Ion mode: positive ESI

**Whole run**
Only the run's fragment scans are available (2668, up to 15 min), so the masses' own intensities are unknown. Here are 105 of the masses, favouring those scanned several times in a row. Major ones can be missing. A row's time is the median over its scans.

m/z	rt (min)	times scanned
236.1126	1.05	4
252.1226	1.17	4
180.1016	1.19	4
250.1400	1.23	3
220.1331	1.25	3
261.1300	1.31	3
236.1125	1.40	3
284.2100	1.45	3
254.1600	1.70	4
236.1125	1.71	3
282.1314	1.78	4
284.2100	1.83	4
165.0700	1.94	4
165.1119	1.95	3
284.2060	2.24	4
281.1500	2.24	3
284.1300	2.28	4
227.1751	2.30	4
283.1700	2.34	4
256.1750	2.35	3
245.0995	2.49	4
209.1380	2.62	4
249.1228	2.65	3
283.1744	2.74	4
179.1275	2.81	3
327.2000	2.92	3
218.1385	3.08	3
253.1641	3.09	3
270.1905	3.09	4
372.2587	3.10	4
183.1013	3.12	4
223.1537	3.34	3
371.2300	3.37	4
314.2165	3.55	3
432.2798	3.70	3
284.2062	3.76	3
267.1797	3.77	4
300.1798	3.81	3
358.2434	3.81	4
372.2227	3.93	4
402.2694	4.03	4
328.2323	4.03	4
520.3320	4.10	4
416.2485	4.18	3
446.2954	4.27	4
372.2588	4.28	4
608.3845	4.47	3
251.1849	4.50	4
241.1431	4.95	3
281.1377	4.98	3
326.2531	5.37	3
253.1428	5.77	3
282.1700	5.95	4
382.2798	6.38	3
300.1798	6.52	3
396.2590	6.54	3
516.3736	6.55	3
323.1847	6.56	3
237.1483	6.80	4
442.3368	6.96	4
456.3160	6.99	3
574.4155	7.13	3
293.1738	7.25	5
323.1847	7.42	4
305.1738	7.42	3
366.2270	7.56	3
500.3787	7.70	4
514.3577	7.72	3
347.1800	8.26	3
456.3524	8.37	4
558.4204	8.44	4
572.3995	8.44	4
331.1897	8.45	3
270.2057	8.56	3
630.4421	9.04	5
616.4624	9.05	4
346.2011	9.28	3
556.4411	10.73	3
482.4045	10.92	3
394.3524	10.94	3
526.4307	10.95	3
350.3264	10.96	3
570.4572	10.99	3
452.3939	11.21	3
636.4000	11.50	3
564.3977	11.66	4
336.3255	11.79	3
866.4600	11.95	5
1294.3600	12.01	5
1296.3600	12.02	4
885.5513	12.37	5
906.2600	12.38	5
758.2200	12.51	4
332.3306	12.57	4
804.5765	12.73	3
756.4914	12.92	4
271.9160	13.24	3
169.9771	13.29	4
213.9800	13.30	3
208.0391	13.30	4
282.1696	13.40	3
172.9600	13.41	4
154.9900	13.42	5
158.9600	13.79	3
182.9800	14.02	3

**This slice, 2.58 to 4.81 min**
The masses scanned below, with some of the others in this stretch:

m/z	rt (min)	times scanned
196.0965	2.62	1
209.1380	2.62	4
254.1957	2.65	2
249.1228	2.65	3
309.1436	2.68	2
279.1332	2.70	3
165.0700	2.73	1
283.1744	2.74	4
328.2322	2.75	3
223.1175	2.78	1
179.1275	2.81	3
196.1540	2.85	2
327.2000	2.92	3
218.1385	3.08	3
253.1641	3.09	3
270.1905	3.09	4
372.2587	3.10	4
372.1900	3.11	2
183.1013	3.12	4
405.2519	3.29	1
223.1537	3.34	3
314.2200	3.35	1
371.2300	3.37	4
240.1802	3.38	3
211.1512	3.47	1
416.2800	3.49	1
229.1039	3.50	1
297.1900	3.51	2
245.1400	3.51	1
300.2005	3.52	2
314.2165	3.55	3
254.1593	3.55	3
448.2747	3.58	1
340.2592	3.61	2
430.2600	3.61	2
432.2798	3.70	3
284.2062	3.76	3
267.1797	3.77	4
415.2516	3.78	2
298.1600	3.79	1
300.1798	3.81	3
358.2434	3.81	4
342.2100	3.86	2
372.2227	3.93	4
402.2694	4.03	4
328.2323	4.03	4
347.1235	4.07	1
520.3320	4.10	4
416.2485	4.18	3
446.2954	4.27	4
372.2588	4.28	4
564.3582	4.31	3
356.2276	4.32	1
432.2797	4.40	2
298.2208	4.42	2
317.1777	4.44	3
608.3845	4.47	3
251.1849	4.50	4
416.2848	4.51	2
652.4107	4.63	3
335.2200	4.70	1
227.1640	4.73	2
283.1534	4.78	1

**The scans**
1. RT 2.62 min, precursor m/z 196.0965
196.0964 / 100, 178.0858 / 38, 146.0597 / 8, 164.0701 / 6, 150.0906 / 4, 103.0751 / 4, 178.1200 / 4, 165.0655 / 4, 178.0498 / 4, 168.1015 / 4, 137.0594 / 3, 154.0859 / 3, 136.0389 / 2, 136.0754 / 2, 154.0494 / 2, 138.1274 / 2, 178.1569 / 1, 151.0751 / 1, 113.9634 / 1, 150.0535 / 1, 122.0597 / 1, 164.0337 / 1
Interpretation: Ion C10H14NO3+, likely [M+H]+ of C10H13NO3; structure open.
Assigned peaks: 103.0751: C5H11O2+ | 136.0389: C7H6NO2+ | 136.0754: C8H10NO+ | 137.0594: C8H9O2+ | 146.0597: C9H8NO+ | 150.0906: C9H12NO+ | 154.0494: C7H8NO3+ | 154.0859: C8H12NO2+ | 164.0701: C9H10NO2+ | 168.1015: C9H14NO2+ | 178.0858: C10H12NO2+ | 196.0964: C10H14NO3+ (precursor)

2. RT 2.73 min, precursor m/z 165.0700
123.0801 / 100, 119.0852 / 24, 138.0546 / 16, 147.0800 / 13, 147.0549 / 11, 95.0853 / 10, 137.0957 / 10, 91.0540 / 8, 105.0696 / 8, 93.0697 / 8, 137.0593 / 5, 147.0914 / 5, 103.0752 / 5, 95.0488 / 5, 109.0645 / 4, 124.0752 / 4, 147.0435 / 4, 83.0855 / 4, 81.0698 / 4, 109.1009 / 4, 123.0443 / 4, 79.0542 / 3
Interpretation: Unassigned.

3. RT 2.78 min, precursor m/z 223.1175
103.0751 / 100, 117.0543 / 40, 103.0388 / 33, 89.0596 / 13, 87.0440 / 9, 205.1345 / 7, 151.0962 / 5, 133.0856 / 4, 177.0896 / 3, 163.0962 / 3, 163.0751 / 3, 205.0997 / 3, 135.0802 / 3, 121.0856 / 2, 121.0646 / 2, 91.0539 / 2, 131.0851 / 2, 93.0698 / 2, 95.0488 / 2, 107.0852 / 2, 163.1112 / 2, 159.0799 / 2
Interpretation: Ion C9H19O6+, likely [M+H]+ of C9H18O6; structure open. Class: Carboxylic acids and derivatives.
Assigned peaks: 87.0440: C4H7O2+ | 89.0596: C4H9O2+ | 103.0388: C4H7O3+ | 103.0751: C5H11O2+ | 117.0543: C5H9O3+ | 151.0962: C6H15O4+

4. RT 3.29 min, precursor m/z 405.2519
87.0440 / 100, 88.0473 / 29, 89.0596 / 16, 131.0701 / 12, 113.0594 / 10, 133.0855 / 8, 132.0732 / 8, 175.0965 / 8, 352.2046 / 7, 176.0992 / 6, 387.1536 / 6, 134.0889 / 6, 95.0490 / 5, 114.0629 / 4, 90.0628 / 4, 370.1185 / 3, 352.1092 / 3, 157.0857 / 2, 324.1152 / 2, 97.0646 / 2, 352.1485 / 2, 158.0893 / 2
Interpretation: Low-mass fragments fit 131.0701 C6H11O3+, 113.0594 C6H9O2+, 95.0490 C6H7O+, 89.0596 C4H9O2+, 87.0440 C4H7O2+. Often a marker: 89.0596 (polyethylene glycol unit); isomers are possible.

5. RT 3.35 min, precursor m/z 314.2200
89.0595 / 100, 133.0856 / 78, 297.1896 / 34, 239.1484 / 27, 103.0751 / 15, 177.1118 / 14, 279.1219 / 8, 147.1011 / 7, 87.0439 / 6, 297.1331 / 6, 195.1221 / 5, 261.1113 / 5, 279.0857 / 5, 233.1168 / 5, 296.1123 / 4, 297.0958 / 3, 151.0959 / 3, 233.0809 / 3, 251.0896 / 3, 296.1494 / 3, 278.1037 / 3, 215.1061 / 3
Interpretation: Low-mass fragments fit 103.0751 C5H11O2+, 89.0595 C4H9O2+, 87.0439 C4H7O2+. Often a marker: 89.0595 (polyethylene glycol unit); isomers are possible.

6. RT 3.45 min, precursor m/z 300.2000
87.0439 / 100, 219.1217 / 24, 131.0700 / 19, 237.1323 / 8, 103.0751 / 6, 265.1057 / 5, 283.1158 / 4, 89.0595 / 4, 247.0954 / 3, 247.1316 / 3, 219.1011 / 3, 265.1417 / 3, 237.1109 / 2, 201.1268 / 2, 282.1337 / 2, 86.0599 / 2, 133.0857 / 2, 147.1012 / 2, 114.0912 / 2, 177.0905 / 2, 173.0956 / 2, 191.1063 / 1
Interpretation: [M+NH4]+ of C12H26O7; best candidate, uncertain: Hexaethylene glycol, OCCOCCOCCOCCOCCOCCO.
Candidates for C12H26O7 [M+NH4]+, with the chance of each: 59% Hexaethylene glycol, OCCOCCOCCOCCOCCOCCO | 41% none of these
Assigned peaks: 87.0439: C4H7O2+ | 103.0751: C5H11O2+ | 131.0700: C6H11O3+ | 219.1217: C10H19O5+ | 237.1323: C10H21O6+

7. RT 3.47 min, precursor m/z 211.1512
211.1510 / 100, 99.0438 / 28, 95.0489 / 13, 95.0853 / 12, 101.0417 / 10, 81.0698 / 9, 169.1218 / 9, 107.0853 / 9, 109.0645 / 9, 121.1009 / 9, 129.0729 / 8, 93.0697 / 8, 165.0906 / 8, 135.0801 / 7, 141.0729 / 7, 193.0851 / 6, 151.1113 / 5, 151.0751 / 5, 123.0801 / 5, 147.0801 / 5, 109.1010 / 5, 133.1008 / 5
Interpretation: Ion C13H23S+, likely [M+H]+ of C13H22S; structure open. This scan alone may not settle the call.
Assigned peaks: 81.0698: C6H9+ | 93.0697: C7H9+ | 95.0853: C7H11+ | 101.0417: C5H9S+ | 107.0853: C8H11+ | 109.1010: C8H13+ | 129.0729: C7H13S+ | 141.0729: C8H13S+ | 211.1510: C13H23S+ (precursor)

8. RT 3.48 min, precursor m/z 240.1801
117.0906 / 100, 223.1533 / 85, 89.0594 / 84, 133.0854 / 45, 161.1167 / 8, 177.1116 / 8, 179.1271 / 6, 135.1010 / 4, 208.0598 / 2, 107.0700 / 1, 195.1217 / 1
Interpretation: [M+NH4]+ of C10H22O5; best candidate, uncertain: 3,6,9,12-Tetraoxatetradecan-1-ol, CCOCCOCCOCCOCCO.
Candidates for C10H22O5 [M+NH4]+, with the chance of each: 69% 3,6,9,12-Tetraoxatetradecan-1-ol, CCOCCOCCOCCOCCO | 31% none of these
Assigned peaks: 89.0594: C4H9O2+ | 117.0906: C6H13O2+ | 135.1010: C6H15O3+ | 161.1167: C8H17O3+ | 177.1116: C8H17O4+ | 179.1271: C8H19O4+ | 223.1533: C10H23O5+

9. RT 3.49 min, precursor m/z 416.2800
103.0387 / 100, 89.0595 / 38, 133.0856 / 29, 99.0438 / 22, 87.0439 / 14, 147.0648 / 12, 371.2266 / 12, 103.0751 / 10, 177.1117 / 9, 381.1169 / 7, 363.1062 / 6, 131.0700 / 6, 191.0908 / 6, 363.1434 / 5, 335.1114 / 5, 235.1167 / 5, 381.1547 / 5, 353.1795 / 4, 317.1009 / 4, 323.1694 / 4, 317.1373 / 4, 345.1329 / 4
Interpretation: Low-mass fragments fit 147.0648 C6H11O4+, 131.0700 C6H11O3+, 103.0751 C5H11O2+, 103.0387 C4H7O3+, 99.0438 C5H7O2+, 89.0595 C4H9O2+, 87.0439 C4H7O2+. Often a marker: 89.0595 (polyethylene glycol unit); isomers are possible.

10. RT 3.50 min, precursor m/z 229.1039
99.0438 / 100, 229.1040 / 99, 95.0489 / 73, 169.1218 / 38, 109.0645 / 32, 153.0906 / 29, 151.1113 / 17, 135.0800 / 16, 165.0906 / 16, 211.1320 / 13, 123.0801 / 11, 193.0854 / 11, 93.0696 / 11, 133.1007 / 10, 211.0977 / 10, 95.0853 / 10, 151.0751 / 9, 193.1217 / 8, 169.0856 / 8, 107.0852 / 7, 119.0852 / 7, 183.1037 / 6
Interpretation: Best ion formula, uncertain: C9H18NaO5+. This ion alone may not settle the call.
Assigned peaks: 93.0696: C7H9+ | 95.0489: C6H7O+ | 95.0853: C7H11+ | 99.0438: C5H7O2+ | 107.0852: C8H11+ | 109.0645: C7H9O+ | 119.0852: C9H11+ | 123.0801: C8H11O+ | 135.0800: C9H11O+ | 151.0751: C9H11O2+ | 153.0906: C9H13O2+ | 169.0856: C9H13O3+ | 229.1040: C9H18NaO5+ (precursor)

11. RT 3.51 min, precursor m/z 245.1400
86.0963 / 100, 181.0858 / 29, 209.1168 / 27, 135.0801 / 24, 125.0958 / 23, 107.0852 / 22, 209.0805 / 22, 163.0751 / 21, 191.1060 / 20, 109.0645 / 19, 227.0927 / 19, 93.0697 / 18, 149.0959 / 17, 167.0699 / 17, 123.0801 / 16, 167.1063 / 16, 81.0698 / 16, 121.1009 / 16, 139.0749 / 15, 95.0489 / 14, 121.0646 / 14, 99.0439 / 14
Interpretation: Low-mass fragments fit 125.0958 C8H13O+, 123.0801 C8H11O+, 109.0645 C7H9O+, 107.0852 C8H11+, 99.0439 C5H7O2+, 95.0489 C6H7O+, 93.0697 C7H9+, 86.0963 C5H12N+, 81.0698 C6H9+. Often a marker: 86.0963 (leucine or isoleucine immonium); isomers are possible.

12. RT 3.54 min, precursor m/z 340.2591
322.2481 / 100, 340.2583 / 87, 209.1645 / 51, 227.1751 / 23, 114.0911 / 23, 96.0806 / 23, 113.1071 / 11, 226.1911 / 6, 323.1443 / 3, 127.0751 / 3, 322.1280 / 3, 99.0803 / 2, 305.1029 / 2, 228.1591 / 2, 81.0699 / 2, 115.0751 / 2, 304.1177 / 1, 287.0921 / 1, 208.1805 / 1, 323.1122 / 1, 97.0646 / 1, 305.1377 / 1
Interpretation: [M+H]+ of C18H33N3O3; best candidate, uncertain: O=C1CCCCCNC(=O)CCCCCNC(=O)CCCCCN1. Class: Lactams.
Candidates, with the chance of each: 69% O=C1CCCCCNC(=O)CCCCCNC(=O)CCCCCN1 as [M+H]+ | 3% 6-[6-(6-aminohexanoylamino)hexanoylamino]hexanoic acid, NCCCCCC(=O)NCCCCCC(=O)NCCCCCC(=O)O as [M+H-H2O]+ | 28% none of these
Assigned peaks: 96.0806: C6H10N+ | 113.1071: C6H13N2+ | 114.0911: C6H12NO+ | 209.1645: C12H21N2O+ | 226.1911: C12H24N3O+ | 227.1751: C12H23N2O2+ | 322.2481: C18H32N3O2+ | 340.2583: C18H34N3O3+ (precursor)

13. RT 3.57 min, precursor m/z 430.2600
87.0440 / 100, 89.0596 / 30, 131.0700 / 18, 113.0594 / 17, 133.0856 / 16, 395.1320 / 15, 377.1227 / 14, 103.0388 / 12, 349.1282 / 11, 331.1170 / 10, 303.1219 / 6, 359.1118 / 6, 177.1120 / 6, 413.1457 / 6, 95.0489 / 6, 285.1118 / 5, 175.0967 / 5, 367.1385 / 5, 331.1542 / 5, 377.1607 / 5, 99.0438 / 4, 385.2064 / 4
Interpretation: Low-mass fragments fit 131.0700 C6H11O3+, 113.0594 C6H9O2+, 103.0388 C4H7O3+, 95.0489 C6H7O+, 89.0596 C4H9O2+, 87.0440 C4H7O2+. Often a marker: 89.0596 (polyethylene glycol unit); isomers are possible.

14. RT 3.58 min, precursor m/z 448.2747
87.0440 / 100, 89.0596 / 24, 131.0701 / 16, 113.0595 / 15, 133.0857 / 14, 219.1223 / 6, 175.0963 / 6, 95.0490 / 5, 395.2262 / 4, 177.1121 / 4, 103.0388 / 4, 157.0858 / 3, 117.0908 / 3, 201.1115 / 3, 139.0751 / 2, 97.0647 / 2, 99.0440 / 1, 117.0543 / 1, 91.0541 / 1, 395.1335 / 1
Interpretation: Best ion formula, uncertain: C18H42NO11+.
Assigned peaks: 87.0440: C4H7O2+ | 89.0596: C4H9O2+ | 95.0490: C6H7O+ | 113.0595: C6H9O2+ | 131.0701: C6H11O3+ | 175.0963: C8H15O4+ | 219.1223: C10H19O5+ | 395.2262: C18H35O9+

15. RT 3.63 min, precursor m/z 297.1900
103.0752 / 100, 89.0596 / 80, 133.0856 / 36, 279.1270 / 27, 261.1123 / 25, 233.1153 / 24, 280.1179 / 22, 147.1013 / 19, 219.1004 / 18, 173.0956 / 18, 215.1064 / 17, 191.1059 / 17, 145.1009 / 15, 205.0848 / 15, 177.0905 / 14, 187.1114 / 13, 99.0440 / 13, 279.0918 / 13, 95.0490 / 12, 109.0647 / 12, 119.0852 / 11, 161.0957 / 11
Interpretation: [M+H]+ of C13H28O7; a weak lead is hexaethylene glycol monomethyl ether, COCCOCCOCCOCCOCCOCCO or something close to it.
Candidates for C13H28O7 [M+H]+, with the chance of each: 40% hexaethylene glycol monomethyl ether, COCCOCCOCCOCCOCCOCCO | 60% none of these
Assigned peaks: 89.0596: C4H9O2+ | 95.0490: C6H7O+ | 99.0440: C5H7O2+ | 103.0752: C5H11O2+ | 109.0647: C7H9O+ | 119.0852: C9H11+ | 147.1013: C7H15O3+ | 161.0957: C11H13O+

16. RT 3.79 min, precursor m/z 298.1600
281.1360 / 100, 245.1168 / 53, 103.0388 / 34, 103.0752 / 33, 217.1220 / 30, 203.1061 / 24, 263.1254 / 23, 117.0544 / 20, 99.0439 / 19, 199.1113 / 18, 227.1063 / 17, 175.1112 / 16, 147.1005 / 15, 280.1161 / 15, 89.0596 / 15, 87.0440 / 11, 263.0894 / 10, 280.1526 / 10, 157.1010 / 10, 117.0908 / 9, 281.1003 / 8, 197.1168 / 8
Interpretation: Low-mass fragments fit 117.0908 C6H13O2+, 117.0544 C5H9O3+, 103.0752 C5H11O2+, 103.0388 C4H7O3+, 99.0439 C5H7O2+, 89.0596 C4H9O2+, 87.0440 C4H7O2+.

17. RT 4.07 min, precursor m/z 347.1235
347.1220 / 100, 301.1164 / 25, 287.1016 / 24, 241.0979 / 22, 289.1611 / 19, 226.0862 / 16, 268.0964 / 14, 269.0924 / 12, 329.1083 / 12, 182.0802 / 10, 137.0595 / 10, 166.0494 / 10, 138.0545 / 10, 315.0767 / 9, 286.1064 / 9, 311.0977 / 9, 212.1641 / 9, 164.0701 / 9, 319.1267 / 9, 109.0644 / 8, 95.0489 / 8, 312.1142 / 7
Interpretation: Ion C17H19N2O6+, likely [M+H]+ of C17H18N2O6; structure open.
Candidates for C17H18N2O6 [M+H]+, with the chance of each: 25% Miraxanthin V, O=C(O)C1=CC(=CC=NCCc2ccc(O)c(O)c2)CC(C(=O)O)N1 | 13% O=Cc1cc(CCC(=O)O)c(Cc2[nH]c(C=O)cc2CCC(=O)O)[nH]1 | 62% none of these
Assigned peaks: 95.0489: C6H7O+ | 109.0644: C7H9O+ | 137.0595: C8H9O2+ | 138.0545: C7H8NO2+ | 164.0701: C9H10NO2+ | 166.0494: C8H8NO3+ | 182.0802: C9H12NO3+ | 226.0862: C14H12NO2+ | 268.0964: C16H14NO3+ | 269.0924: C15H13N2O3+ | 286.1064: C16H16NO4+ | 287.1016: C15H15N2O4+ | 347.1220: C17H19N2O6+ (precursor)

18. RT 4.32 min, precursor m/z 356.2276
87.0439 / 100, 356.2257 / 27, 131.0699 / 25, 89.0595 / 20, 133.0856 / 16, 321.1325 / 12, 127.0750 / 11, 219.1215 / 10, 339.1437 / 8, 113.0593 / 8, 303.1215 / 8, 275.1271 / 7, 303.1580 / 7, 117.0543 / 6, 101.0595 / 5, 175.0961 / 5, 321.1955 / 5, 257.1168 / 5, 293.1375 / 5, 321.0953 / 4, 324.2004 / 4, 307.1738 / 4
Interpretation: Ion C15H34NO8+, likely [M+NH4]+ of C15H30O8; structure open.
Assigned peaks: 87.0439: C4H7O2+ | 89.0595: C4H9O2+ | 101.0595: C5H9O2+ | 113.0593: C6H9O2+ | 117.0543: C5H9O3+ | 127.0750: C7H11O2+ | 131.0699: C6H11O3+ | 175.0961: C8H15O4+ | 324.2004: C14H30NO7+ | 356.2257: C15H34NO8+ (precursor)

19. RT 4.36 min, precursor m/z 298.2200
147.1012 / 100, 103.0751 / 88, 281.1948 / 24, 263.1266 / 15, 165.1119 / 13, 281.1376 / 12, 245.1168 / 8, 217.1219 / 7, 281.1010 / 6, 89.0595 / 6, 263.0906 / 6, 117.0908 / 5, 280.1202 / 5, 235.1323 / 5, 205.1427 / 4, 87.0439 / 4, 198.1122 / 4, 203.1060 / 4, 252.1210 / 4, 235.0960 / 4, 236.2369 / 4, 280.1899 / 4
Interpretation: Low-mass fragments fit 89.0595 C4H9O2+.

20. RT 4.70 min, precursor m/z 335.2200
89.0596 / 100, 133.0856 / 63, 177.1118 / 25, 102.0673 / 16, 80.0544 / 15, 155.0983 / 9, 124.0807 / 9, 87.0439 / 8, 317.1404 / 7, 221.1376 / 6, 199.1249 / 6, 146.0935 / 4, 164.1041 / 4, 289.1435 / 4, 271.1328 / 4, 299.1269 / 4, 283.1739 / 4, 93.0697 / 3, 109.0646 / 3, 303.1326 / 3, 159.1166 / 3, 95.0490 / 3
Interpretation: Best ion formula, uncertain: C20H31O4+. This scan alone may not settle the call.
Candidates for C20H30O4 [M+H]+, with the chance of each: 18% Prostaglandin J2, CCCCCC(O)C=CC1C(=O)C=CC1CC=CCCCC(=O)O | 82% none of these
Assigned peaks: 87.0439: C4H7O2+

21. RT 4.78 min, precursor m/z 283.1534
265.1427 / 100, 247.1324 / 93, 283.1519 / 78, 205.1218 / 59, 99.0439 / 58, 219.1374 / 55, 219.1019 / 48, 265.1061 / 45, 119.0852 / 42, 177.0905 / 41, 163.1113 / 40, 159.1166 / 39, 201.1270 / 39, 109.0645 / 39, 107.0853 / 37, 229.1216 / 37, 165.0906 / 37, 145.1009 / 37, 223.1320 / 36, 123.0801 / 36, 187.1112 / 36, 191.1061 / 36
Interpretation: Ion C15H23O5+, likely [M+H]+ of C15H22O5; structure open.
Candidates for C15H22O5 [M+H]+, with the chance of each: 28% artemisinin, CC1CCC2C(C)C(=O)OC3OC4(C)CCC1C32OO4 | 7% CCC1C(=O)OC2OC3(C)CCC4CCCC1C42OO3 | 6% CC1COC2OC3(C)CCC4C(C)C(=O)CC1C24OO3 | 6% CC1CCC2CC(=O)OC3(C)OC4(C)CCC1C23OO4 | 5% CC12CC3OC4CCC(=O)OC4CC3OC1CCCO2 | 48% none of these
Assigned peaks: 99.0439: C5H7O2+ | 107.0853: C8H11+ | 109.0645: C7H9O+ | 119.0852: C9H11+ | 123.0801: C8H11O+ | 159.1166: C12H15+ | 163.1113: C11H15O+ | 165.0906: C10H13O2+ | 177.0905: C11H13O2+ | 187.1112: C13H15O+ | 191.1061: C12H15O2+ | 201.1270: C14H17O+ | 205.1218: C13H17O2+ | 219.1019: C13H15O3+ | 219.1374: C14H19O2+ | 223.1320: C13H19O3+ | 229.1216: C15H17O2+ | 247.1324: C15H19O3+ | 265.1427: C15H21O4+ | 283.1519: C15H23O5+ (precursor)

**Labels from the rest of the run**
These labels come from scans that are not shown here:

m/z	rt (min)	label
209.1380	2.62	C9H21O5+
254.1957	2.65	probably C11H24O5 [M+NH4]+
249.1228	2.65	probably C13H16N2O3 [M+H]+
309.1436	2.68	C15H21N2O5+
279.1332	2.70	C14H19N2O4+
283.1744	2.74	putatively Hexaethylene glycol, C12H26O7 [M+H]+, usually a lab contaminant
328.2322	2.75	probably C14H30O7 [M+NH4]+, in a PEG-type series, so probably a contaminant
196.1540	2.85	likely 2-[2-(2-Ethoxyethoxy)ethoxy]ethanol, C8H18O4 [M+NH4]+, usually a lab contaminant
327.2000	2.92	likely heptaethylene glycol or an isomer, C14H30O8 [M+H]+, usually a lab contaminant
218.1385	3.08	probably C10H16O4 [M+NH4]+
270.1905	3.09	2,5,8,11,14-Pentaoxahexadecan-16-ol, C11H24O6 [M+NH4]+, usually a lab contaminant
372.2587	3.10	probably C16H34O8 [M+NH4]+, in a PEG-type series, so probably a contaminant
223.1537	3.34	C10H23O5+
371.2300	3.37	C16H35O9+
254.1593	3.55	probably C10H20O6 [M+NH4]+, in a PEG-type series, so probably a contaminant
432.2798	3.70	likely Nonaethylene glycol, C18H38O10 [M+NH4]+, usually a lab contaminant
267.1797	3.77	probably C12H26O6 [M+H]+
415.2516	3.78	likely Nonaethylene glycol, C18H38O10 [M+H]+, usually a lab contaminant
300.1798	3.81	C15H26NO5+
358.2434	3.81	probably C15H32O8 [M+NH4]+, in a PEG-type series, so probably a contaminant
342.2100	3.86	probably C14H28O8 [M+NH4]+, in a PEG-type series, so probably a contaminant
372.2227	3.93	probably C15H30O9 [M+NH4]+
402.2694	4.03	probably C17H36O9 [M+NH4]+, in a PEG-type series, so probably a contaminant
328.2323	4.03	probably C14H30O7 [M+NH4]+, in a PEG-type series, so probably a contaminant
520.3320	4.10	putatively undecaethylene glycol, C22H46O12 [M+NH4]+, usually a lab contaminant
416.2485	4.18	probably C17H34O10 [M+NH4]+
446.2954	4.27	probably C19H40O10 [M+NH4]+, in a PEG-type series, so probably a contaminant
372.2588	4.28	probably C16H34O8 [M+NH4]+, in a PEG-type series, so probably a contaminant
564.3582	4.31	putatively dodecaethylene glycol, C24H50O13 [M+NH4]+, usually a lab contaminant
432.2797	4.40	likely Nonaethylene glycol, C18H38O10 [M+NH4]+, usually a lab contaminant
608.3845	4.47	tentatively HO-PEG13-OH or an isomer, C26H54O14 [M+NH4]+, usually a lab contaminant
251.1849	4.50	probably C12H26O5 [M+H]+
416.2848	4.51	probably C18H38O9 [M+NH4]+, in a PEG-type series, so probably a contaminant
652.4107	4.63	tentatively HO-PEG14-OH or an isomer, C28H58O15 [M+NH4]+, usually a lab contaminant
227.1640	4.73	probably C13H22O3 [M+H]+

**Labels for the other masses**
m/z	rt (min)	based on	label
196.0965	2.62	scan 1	probably C10H13NO3 [M+H]+
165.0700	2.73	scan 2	unlabelled
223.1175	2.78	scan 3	probably C9H18O6 [M+H]+
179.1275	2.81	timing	probably [M+H]+ of the molecule that gives 196.1540 (likely 2-[2-(2-Ethoxyethoxy)ethoxy]ethanol), usually a lab contaminant
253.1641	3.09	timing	probably [M+H]+ of the molecule that gives 270.1905 (2,5,8,11,14-Pentaoxahexadecan-16-ol), usually a lab contaminant
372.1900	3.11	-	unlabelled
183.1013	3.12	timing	probably [M+H-H2O]+ of the molecule that gives 218.1385 (C10H16O4)
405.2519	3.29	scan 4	unlabelled
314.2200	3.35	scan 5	unlabelled
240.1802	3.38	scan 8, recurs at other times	tentatively 3,6,9,12-Tetraoxatetradecan-1-ol, C10H22O5 [M+NH4]+, usually a lab contaminant (perhaps background, or a peak's tail)
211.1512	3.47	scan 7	probably C13H22S [M+H]+
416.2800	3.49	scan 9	unlabelled
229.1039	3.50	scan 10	tentatively C9H18NaO5+
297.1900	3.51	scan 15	tentatively hexaethylene glycol monomethyl ether or an isomer, C13H28O7 [M+H]+, usually a lab contaminant
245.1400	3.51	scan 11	unlabelled
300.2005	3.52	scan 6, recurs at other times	tentatively Hexaethylene glycol, C12H26O7 [M+NH4]+, usually a lab contaminant (perhaps background, or a peak's tail)
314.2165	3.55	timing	probably [M+NH4]+ of the molecule that gives 297.1900 (tentatively hexaethylene glycol monomethyl ether or an isomer), usually a lab contaminant
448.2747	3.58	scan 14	tentatively C18H42NO11+
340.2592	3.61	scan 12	tentatively O=C1CCCCCNC(=O)CCCCCNC(=O)CCCCCN1, C18H33N3O3 [M+H]+, usually a lab contaminant
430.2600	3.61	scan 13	unlabelled
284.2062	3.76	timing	probably [M+NH4]+ of the molecule that gives 267.1797 (C12H26O6)
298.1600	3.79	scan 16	unlabelled
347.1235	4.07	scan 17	probably C17H18N2O6 [M+H]+
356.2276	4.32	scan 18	probably C15H30O8 [M+NH4]+
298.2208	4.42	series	likely an ethoxylated polymer, one of a series 44.026 Da apart in neutral mass
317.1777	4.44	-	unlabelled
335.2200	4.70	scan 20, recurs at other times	tentatively C20H31O4+ (perhaps background, or a peak's tail)
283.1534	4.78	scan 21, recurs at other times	probably C15H22O5 [M+H]+ (perhaps background, or a peak's tail)

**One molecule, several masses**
- At 2.85 min, 2 masses probably come from one molecule, likely 2-[2-(2-Ethoxyethoxy)ethoxy]ethanol (C8H18O4), usually a lab contaminant: 196.1540 [M+NH4]+ and 179.1275 [M+H]+.
- At 3.08 min, 2 masses probably come from one molecule, C10H16O4: 218.1385 [M+NH4]+ and 183.1013 [M+H-H2O]+.
- At 3.09 min, 2 masses probably come from one molecule, 2,5,8,11,14-Pentaoxahexadecan-16-ol (C11H24O6), usually a lab contaminant: 270.1905 [M+NH4]+ and 253.1641 [M+H]+.
- At 3.51 min, 2 masses probably come from one molecule, tentatively hexaethylene glycol monomethyl ether or an isomer (C13H28O7), usually a lab contaminant: 297.1900 [M+H]+ and 314.2165 [M+NH4]+.
- At 3.77 min, 2 masses probably come from one molecule, C12H26O6: 267.1797 [M+H]+ and 284.2062 [M+NH4]+.